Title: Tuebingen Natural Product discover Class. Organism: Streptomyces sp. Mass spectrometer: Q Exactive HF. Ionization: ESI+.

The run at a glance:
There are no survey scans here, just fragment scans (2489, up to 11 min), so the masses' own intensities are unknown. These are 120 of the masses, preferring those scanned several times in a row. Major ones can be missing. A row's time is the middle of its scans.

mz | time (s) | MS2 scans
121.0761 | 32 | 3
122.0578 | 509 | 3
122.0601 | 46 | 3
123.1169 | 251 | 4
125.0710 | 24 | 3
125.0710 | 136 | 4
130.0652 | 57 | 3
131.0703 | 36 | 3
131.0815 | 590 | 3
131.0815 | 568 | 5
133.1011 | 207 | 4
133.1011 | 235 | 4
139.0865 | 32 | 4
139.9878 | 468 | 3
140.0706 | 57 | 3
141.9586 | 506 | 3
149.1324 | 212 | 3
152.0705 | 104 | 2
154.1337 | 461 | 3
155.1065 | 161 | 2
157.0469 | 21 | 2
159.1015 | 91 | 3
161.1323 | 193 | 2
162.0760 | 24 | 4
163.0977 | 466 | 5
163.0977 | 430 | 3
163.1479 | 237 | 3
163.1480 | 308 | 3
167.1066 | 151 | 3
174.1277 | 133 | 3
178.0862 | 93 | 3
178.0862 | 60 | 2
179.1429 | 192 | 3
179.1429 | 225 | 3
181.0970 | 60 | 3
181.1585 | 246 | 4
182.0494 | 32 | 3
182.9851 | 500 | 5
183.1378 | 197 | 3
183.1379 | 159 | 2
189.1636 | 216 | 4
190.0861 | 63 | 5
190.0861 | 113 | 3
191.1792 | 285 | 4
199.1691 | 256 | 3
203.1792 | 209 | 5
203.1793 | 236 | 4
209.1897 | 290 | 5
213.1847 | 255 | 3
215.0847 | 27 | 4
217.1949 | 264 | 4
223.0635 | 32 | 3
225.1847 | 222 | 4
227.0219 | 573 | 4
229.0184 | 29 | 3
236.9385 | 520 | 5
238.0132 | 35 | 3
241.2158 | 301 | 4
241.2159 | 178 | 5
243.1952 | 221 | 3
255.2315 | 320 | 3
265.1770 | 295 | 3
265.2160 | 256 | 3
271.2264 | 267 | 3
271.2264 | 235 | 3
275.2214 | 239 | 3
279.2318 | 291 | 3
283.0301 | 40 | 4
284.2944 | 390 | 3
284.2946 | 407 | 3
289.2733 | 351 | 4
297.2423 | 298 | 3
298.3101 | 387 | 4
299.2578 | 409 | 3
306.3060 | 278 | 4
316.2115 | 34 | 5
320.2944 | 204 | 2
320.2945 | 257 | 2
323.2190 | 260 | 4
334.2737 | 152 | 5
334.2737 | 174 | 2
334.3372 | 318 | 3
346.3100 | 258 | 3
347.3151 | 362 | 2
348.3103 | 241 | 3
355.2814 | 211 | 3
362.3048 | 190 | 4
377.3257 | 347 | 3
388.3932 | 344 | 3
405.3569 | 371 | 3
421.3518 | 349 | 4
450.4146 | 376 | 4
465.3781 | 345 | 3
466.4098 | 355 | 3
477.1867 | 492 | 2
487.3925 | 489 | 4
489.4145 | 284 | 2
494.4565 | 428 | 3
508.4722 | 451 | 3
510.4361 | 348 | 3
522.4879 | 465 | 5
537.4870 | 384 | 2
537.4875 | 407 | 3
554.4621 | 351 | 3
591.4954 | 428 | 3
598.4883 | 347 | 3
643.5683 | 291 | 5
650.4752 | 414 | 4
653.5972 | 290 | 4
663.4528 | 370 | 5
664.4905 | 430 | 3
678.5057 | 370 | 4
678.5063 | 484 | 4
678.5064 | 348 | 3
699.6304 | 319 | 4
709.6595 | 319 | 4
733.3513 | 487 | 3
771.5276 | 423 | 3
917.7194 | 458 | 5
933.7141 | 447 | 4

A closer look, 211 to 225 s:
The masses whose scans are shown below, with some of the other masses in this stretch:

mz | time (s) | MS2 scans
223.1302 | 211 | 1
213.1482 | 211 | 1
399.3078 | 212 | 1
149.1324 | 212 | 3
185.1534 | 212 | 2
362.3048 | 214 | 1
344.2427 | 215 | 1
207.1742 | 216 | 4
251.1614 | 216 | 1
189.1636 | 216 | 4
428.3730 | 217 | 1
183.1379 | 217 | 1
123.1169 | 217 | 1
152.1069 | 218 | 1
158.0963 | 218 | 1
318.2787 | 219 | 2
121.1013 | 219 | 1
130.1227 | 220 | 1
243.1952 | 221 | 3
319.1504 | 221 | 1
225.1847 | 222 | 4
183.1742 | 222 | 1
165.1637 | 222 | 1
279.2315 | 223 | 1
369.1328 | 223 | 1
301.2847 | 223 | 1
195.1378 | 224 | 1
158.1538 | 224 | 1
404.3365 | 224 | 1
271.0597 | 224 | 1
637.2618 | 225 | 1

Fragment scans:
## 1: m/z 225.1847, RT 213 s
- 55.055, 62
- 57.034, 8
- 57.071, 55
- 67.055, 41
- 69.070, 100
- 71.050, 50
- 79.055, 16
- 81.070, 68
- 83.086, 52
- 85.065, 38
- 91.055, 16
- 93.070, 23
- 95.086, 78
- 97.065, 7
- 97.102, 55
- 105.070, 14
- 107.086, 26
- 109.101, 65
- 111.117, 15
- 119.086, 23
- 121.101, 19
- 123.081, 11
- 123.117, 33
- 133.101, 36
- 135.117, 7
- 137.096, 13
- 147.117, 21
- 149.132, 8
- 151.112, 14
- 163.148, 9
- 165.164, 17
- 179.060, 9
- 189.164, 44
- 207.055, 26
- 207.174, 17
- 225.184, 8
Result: Ion formula C14H25O2+; adduct and structure open.
Peak formulas, by exact mass: m/z 55.055 C4H7+; m/z 57.034 C3H5O+; m/z 57.071 C4H9+; m/z 67.055 C5H7+; m/z 69.070 C5H9+; m/z 71.050 C4H7O+; m/z 79.055 C6H7+; m/z 81.070 C6H9+; m/z 83.086 C6H11+; m/z 85.065 C5H9O+; m/z 91.055 C7H7+; m/z 93.070 C7H9+; m/z 95.086 C7H11+; m/z 97.065 C6H9O+; m/z 97.102 C7H13+; m/z 105.070 C8H9+; m/z 107.086 C8H11+; m/z 109.101 C8H13+; m/z 111.117 C8H15+; m/z 119.086 C9H11+; m/z 121.101 C9H13+; m/z 123.081 C8H11O+; m/z 123.117 C9H15+; m/z 135.117 C10H15+ loss of C4H10O2; m/z 137.096 C9H13O+ loss of C5H12O; m/z 147.117 C11H15+; m/z 149.132 C11H17+ loss of C3H8O2; m/z 151.112 C10H15O+ loss of C4H10O; m/z 163.148 C12H19+ loss of C2H6O2; m/z 165.164 C12H21+ loss of C2H4O2; m/z 189.164 C14H21+ loss of 2 H2O; m/z 207.174 C14H23O+ loss of H2O; m/z 225.184 C14H25O2+ precursor

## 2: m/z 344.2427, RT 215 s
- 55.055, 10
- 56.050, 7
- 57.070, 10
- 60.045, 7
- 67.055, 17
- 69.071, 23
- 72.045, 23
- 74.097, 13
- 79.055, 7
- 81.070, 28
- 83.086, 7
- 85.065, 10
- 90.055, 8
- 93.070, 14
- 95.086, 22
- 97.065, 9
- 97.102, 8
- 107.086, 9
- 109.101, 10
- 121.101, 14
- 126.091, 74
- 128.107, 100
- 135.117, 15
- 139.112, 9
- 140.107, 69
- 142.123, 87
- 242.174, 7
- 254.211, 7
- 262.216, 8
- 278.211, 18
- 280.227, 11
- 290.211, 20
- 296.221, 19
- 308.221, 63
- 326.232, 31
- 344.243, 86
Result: Ion formula C18H34NO5+; adduct and structure open.
Peak formulas, by exact mass: m/z 55.055 C4H7+; m/z 56.050 C3H6N+; m/z 57.070 C4H9+; m/z 60.045 C2H6NO+; m/z 67.055 C5H7+; m/z 69.071 C5H9+; m/z 72.045 C3H6NO+; m/z 74.097 C4H12N+; m/z 79.055 C6H7+; m/z 81.070 C6H9+; m/z 83.086 C6H11+; m/z 85.065 C5H9O+; m/z 90.055 C3H8NO2+; m/z 93.070 C7H9+; m/z 95.086 C7H11+; m/z 97.065 C6H9O+; m/z 97.102 C7H13+; m/z 107.086 C8H11+; m/z 109.101 C8H13+; m/z 121.101 C9H13+; m/z 126.091 C7H12NO+; m/z 128.107 C7H14NO+; m/z 135.117 C10H15+; m/z 139.112 C9H15O+; m/z 140.107 C8H14NO+; m/z 142.123 C8H16NO+; m/z 262.216 C17H28NO+; m/z 278.211 C17H28NO2+; m/z 280.227 C17H30NO2+ loss of CH2O2 + H2O; m/z 326.232 C18H32NO4+ loss of H2O; m/z 344.243 C18H34NO5+ precursor

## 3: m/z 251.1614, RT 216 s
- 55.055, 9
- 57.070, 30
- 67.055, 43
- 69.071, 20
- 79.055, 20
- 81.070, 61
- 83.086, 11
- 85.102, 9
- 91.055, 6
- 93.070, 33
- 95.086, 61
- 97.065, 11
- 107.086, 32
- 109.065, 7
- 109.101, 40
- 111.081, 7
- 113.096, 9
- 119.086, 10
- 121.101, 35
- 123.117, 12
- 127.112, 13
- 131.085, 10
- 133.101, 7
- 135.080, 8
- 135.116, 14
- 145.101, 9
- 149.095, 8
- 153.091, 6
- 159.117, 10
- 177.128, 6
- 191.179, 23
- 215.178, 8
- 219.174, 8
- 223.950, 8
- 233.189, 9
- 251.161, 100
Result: Ion formula C13H24NaO3+; adduct and structure open. This ion alone may not settle the call.
Peak formulas, by exact mass: m/z 55.055 C4H7+; m/z 57.070 C4H9+; m/z 67.055 C5H7+; m/z 69.071 C5H9+; m/z 79.055 C6H7+; m/z 81.070 C6H9+; m/z 83.086 C6H11+; m/z 85.102 C6H13+; m/z 91.055 C7H7+; m/z 93.070 C7H9+; m/z 95.086 C7H11+; m/z 97.065 C6H9O+; m/z 107.086 C8H11+; m/z 109.065 C7H9O+; m/z 109.101 C8H13+; m/z 111.081 C7H11O+; m/z 113.096 C7H13O+; m/z 119.086 C9H11+; m/z 121.101 C9H13+; m/z 123.117 C9H15+; m/z 127.112 C8H15O+; m/z 131.085 C10H11+; m/z 133.101 C10H13+; m/z 135.080 C9H11O+; m/z 135.116 C10H15+; m/z 145.101 C11H13+; m/z 149.095 C10H13O+; m/z 153.091 C9H13O2+; m/z 159.117 C12H15+; m/z 177.128 C12H17O+; m/z 251.161 C13H24NaO3+ precursor

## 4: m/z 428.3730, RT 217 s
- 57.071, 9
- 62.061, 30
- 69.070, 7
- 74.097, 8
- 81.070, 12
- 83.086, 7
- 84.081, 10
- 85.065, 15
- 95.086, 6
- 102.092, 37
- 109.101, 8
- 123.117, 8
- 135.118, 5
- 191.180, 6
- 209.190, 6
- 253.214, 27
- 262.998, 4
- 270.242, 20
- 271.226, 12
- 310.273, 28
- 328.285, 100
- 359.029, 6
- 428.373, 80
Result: Ion formula C25H50NO4+; adduct and structure open.
Peak formulas, by exact mass: m/z 57.071 C4H9+; m/z 62.061 C2H8NO+; m/z 69.070 C5H9+; m/z 74.097 C4H12N+; m/z 81.070 C6H9+; m/z 83.086 C6H11+; m/z 84.081 C5H10N+; m/z 85.065 C5H9O+; m/z 95.086 C7H11+; m/z 102.092 C5H12NO+; m/z 109.101 C8H13+; m/z 123.117 C9H15+; m/z 135.118 C10H15+; m/z 191.180 C14H23+; m/z 209.190 C14H25O+; m/z 270.242 C16H32NO2+; m/z 328.285 C19H38NO3+; m/z 428.373 C25H50NO4+ precursor

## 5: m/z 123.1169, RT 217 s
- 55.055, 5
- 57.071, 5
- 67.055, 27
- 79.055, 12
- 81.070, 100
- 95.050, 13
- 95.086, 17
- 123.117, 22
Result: Ion formula C9H15+; adduct and structure open.
Peak formulas, by exact mass: m/z 55.055 C4H7+ loss of C5H8; m/z 57.071 C4H9+ loss of C5H6; m/z 67.055 C5H7+ loss of C4H8; m/z 79.055 C6H7+ loss of C3H8; m/z 81.070 C6H9+ loss of C3H6; m/z 95.086 C7H11+ loss of C2H4; m/z 123.117 C9H15+ precursor

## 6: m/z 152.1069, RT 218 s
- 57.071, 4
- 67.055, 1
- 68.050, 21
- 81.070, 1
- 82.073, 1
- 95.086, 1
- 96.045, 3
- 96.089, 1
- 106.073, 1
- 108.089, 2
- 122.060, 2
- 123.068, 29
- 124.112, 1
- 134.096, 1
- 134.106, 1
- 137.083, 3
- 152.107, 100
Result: Likely formula C9H13NO ([M+H]+, ion C9H14NO+).
Peak formulas, by exact mass: m/z 57.071 C4H9+ loss of C5H5NO; m/z 68.050 C4H6N+ loss of C5H8O; m/z 96.045 C5H6NO+ loss of C4H8; m/z 122.060 C7H8NO+ loss of C2H6; m/z 123.068 C7H9NO+•; m/z 152.107 C9H14NO+ precursor
Candidates for C9H13NO [M+H]+, with the chance of each: 2-methyl-1-(1H-pyrrol-2-yl)butan-1-one, CCC(C)C(=O)c1ccc[nH]1 (10%); 2-methyl-1-(1H-pyrrol-3-yl)butan-1-one, CCC(C)C(=O)c1cc[nH]c1 (4%); none of these (86%)

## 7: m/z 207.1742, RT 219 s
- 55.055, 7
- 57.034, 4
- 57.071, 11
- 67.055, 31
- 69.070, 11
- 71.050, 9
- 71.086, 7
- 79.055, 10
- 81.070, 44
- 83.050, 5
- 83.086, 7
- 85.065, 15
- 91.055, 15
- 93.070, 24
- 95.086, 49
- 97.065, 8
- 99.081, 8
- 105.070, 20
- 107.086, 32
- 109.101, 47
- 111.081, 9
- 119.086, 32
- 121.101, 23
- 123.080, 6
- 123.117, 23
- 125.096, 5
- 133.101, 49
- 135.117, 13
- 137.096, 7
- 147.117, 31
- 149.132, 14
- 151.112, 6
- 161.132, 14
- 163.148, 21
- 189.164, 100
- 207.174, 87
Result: Ion formula C14H23O+; adduct and structure open.
Peak formulas, by exact mass: m/z 55.055 C4H7+; m/z 57.034 C3H5O+; m/z 57.071 C4H9+; m/z 67.055 C5H7+; m/z 69.070 C5H9+; m/z 71.050 C4H7O+; m/z 71.086 C5H11+; m/z 79.055 C6H7+; m/z 81.070 C6H9+; m/z 83.050 C5H7O+; m/z 83.086 C6H11+; m/z 85.065 C5H9O+; m/z 91.055 C7H7+; m/z 93.070 C7H9+; m/z 95.086 C7H11+; m/z 97.065 C6H9O+; m/z 99.081 C6H11O+; m/z 105.070 C8H9+; m/z 107.086 C8H11+; m/z 109.101 C8H13+ loss of C6H10O; m/z 111.081 C7H11O+ loss of C7H12; m/z 119.086 C9H11+ loss of C5H12O; m/z 121.101 C9H13+ loss of C5H10O; m/z 123.080 C8H11O+ loss of C6H12; m/z 123.117 C9H15+ loss of C5H8O; m/z 125.096 C8H13O+ loss of C6H10; m/z 133.101 C10H13+ loss of C4H10O; m/z 135.117 C10H15+ loss of C4H8O; m/z 137.096 C9H13O+ loss of C5H10; m/z 147.117 C11H15+ loss of C3H8O; m/z 149.132 C11H17+ loss of C3H6O; m/z 151.112 C10H15O+ loss of C4H8; m/z 161.132 C12H17+ loss of C2H6O; m/z 163.148 C12H19+ loss of C2H4O; m/z 189.164 C14H21+ loss of H2O; m/z 207.174 C14H23O+ precursor

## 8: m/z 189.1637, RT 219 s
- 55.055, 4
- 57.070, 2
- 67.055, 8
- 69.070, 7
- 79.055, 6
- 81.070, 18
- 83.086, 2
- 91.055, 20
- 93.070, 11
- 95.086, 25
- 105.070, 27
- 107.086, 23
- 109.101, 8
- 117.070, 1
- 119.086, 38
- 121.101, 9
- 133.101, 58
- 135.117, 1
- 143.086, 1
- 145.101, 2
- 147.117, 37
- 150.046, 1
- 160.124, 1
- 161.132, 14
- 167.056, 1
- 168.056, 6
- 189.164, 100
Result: Ion formula C14H21+; adduct and structure open.
Peak formulas, by exact mass: m/z 55.055 C4H7+; m/z 67.055 C5H7+; m/z 69.070 C5H9+; m/z 79.055 C6H7+; m/z 81.070 C6H9+; m/z 91.055 C7H7+ loss of C7H14; m/z 93.070 C7H9+ loss of C7H12; m/z 95.086 C7H11+ loss of C7H10; m/z 105.070 C8H9+ loss of C6H12; m/z 107.086 C8H11+ loss of C6H10; m/z 109.101 C8H13+ loss of C6H8; m/z 119.086 C9H11+ loss of C5H10; m/z 121.101 C9H13+ loss of C5H8; m/z 133.101 C10H13+ loss of C4H8; m/z 147.117 C11H15+ loss of C3H6; m/z 161.132 C12H17+ loss of C2H4; m/z 189.164 C14H21+ precursor

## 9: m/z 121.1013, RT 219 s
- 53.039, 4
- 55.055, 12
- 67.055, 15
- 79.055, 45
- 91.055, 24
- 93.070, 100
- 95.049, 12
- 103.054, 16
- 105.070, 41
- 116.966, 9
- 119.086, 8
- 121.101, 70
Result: Ion formula C9H13+; adduct and structure open.
Peak formulas, by exact mass: m/z 53.039 C4H5+ loss of C5H8; m/z 55.055 C4H7+ loss of C5H6; m/z 67.055 C5H7+ loss of C4H6; m/z 79.055 C6H7+ loss of C3H6; m/z 91.055 C7H7+ loss of C2H6; m/z 93.070 C7H9+ loss of C2H4; m/z 105.070 C8H9+ loss of CH4; m/z 121.101 C9H13+ precursor

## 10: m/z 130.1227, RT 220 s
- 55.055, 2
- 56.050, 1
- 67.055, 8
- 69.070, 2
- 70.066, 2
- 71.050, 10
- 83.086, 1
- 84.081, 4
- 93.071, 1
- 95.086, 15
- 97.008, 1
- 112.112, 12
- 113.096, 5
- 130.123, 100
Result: Ion formula C7H16NO+; adduct and structure open.
Peak formulas, by exact mass: m/z 55.055 C4H7+ loss of C3H9NO; m/z 56.050 C3H6N+ loss of C4H10O; m/z 67.055 C5H7+; m/z 69.070 C5H9+ loss of C2H7NO; m/z 70.066 C4H8N+ loss of C3H8O; m/z 71.050 C4H7O+ loss of C3H9N; m/z 84.081 C5H10N+ loss of C2H6O; m/z 95.086 C7H11+ loss of H2O + NH3; m/z 112.112 C7H14N+ loss of H2O; m/z 113.096 C7H13O+ loss of NH3; m/z 130.123 C7H16NO+ precursor

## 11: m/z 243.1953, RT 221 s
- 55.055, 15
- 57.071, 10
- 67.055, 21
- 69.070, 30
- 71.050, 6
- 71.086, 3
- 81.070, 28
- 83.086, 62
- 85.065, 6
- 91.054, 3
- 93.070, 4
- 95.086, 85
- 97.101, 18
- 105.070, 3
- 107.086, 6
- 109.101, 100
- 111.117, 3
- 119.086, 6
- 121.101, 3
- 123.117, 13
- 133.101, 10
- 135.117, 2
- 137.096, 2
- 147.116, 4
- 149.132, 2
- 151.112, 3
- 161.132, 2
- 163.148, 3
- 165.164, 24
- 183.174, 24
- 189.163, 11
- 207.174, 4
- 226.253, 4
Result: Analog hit: FA 18:2;O | [M+H]+ | delta -54.0470 | -C4H6. Ion C14H27O3+, neutral C14H26O3. The scaffold is a hypothesis.
Peak formulas, by exact mass: m/z 55.055 C4H7+; m/z 57.071 C4H9+; m/z 67.055 C5H7+; m/z 69.070 C5H9+; m/z 71.050 C4H7O+; m/z 71.086 C5H11+; m/z 81.070 C6H9+; m/z 83.086 C6H11+; m/z 85.065 C5H9O+; m/z 91.054 C7H7+; m/z 93.070 C7H9+; m/z 95.086 C7H11+; m/z 97.101 C7H13+; m/z 105.070 C8H9+; m/z 107.086 C8H11+; m/z 109.101 C8H13+; m/z 111.117 C8H15+; m/z 119.086 C9H11+; m/z 121.101 C9H13+; m/z 123.117 C9H15+; m/z 133.101 C10H13+; m/z 147.116 C11H15+; m/z 149.132 C11H17+; m/z 161.132 C12H17+; m/z 163.148 C12H19+; m/z 189.163 C14H21+ loss of 3 H2O; m/z 207.174 C14H23O+ loss of 2 H2O

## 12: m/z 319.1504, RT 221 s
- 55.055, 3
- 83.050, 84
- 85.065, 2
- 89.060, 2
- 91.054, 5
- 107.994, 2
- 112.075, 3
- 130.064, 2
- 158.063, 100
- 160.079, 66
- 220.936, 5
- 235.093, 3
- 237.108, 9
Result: Possibly a dimer of the ion at 160.079. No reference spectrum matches. No confident formula. Low-mass fragments fit 91.054 C7H7+, 83.050 C5H7O+.

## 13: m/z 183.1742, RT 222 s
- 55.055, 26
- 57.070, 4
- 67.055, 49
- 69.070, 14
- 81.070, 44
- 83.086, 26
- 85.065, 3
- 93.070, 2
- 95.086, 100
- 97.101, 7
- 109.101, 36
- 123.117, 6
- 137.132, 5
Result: Ion formula C12H23O+; adduct and structure open.
Peak formulas, by exact mass: m/z 55.055 C4H7+; m/z 67.055 C5H7+; m/z 69.070 C5H9+; m/z 81.070 C6H9+; m/z 83.086 C6H11+; m/z 95.086 C7H11+ loss of C5H12O; m/z 97.101 C7H13+ loss of C5H10O; m/z 109.101 C8H13+ loss of C4H10O; m/z 123.117 C9H15+ loss of C3H8O; m/z 137.132 C10H17+ loss of C2H6O

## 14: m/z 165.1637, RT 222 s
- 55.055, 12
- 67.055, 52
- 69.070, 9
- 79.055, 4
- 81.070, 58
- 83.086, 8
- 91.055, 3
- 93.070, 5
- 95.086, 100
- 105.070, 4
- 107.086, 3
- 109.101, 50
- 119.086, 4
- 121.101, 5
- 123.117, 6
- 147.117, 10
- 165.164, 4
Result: Ion formula C12H21+; adduct and structure open.
Peak formulas, by exact mass: m/z 55.055 C4H7+; m/z 67.055 C5H7+ loss of C7H14; m/z 69.070 C5H9+ loss of C7H12; m/z 79.055 C6H7+ loss of C6H14; m/z 81.070 C6H9+ loss of C6H12; m/z 83.086 C6H11+ loss of C6H10; m/z 93.070 C7H9+ loss of C5H12; m/z 95.086 C7H11+ loss of C5H10; m/z 109.101 C8H13+ loss of C4H8; m/z 121.101 C9H13+ loss of C3H8; m/z 123.117 C9H15+ loss of C3H6; m/z 165.164 C12H21+ precursor

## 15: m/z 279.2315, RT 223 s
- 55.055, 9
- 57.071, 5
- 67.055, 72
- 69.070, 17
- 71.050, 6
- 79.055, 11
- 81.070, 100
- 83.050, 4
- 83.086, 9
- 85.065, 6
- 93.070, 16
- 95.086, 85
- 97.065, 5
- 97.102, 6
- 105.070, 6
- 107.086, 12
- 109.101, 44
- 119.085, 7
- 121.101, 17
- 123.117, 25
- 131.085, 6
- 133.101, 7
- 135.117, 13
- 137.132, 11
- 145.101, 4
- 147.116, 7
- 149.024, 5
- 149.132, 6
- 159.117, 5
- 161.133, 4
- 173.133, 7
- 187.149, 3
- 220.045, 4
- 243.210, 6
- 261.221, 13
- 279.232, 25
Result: Ion formula C18H31O2+; adduct and structure open. Likely class: Fatty Acyls.
Peak formulas, by exact mass: m/z 55.055 C4H7+; m/z 57.071 C4H9+; m/z 67.055 C5H7+; m/z 69.070 C5H9+; m/z 71.050 C4H7O+; m/z 79.055 C6H7+; m/z 81.070 C6H9+; m/z 83.086 C6H11+; m/z 85.065 C5H9O+; m/z 93.070 C7H9+; m/z 95.086 C7H11+; m/z 97.065 C6H9O+; m/z 97.102 C7H13+; m/z 105.070 C8H9+; m/z 107.086 C8H11+; m/z 109.101 C8H13+; m/z 119.085 C9H11+; m/z 121.101 C9H13+; m/z 123.117 C9H15+; m/z 131.085 C10H11+; m/z 133.101 C10H13+; m/z 135.117 C10H15+; m/z 137.132 C10H17+; m/z 147.116 C11H15+; m/z 149.132 C11H17+; m/z 161.133 C12H17+; m/z 261.221 C18H29O+ loss of H2O; m/z 279.232 C18H31O2+ precursor

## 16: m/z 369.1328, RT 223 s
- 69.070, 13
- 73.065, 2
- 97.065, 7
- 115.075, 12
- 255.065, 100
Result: Likely formula C21H20O6 ([M+H]+, ion C21H21O6+).

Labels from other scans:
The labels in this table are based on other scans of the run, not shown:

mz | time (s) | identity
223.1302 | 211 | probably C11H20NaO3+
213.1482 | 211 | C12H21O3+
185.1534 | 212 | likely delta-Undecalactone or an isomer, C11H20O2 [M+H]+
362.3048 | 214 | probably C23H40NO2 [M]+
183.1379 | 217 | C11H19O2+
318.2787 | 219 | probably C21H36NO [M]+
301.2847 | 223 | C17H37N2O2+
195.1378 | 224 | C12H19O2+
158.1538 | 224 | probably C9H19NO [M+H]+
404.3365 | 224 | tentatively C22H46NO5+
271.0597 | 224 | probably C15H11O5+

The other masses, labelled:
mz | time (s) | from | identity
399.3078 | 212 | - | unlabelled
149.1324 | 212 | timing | probably [M+H-2H2O]+ of the molecule that gives 185.1534 (likely delta-Undecalactone or an isomer)
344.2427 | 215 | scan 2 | C18H34NO5+
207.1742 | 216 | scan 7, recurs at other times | C14H23O+ (perhaps background, or a peak's tail)
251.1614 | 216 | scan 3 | probably C13H24NaO3+
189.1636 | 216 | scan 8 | C14H21+
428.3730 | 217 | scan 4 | C25H50NO4+
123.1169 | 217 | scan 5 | C9H15+
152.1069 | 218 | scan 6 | probably C9H13NO [M+H]+
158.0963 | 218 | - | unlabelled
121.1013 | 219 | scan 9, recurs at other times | C9H13+ (perhaps background, or a peak's tail)
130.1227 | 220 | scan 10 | C7H16NO+
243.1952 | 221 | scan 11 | probably C14H26O3 [M+H]+
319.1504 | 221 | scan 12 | unlabelled
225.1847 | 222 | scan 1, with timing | probably [M+H-H2O]+ of the molecule that gives 243.1952 (C14H26O3)
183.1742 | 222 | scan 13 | C12H23O+
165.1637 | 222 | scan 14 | C12H21+
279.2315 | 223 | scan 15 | C18H31O2+
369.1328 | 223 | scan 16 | probably C21H20O6 [M+H]+
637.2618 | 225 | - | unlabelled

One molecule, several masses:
- At 212 s, 2 masses probably come from one molecule, likely delta-Undecalactone or an isomer (C11H20O2): 185.1534 [M+H]+ and 149.1324 [M+H-2H2O]+.
- At 221 s, 2 masses probably come from one molecule, C14H26O3: 243.1952 [M+H]+ and 225.1847 [M+H-H2O]+.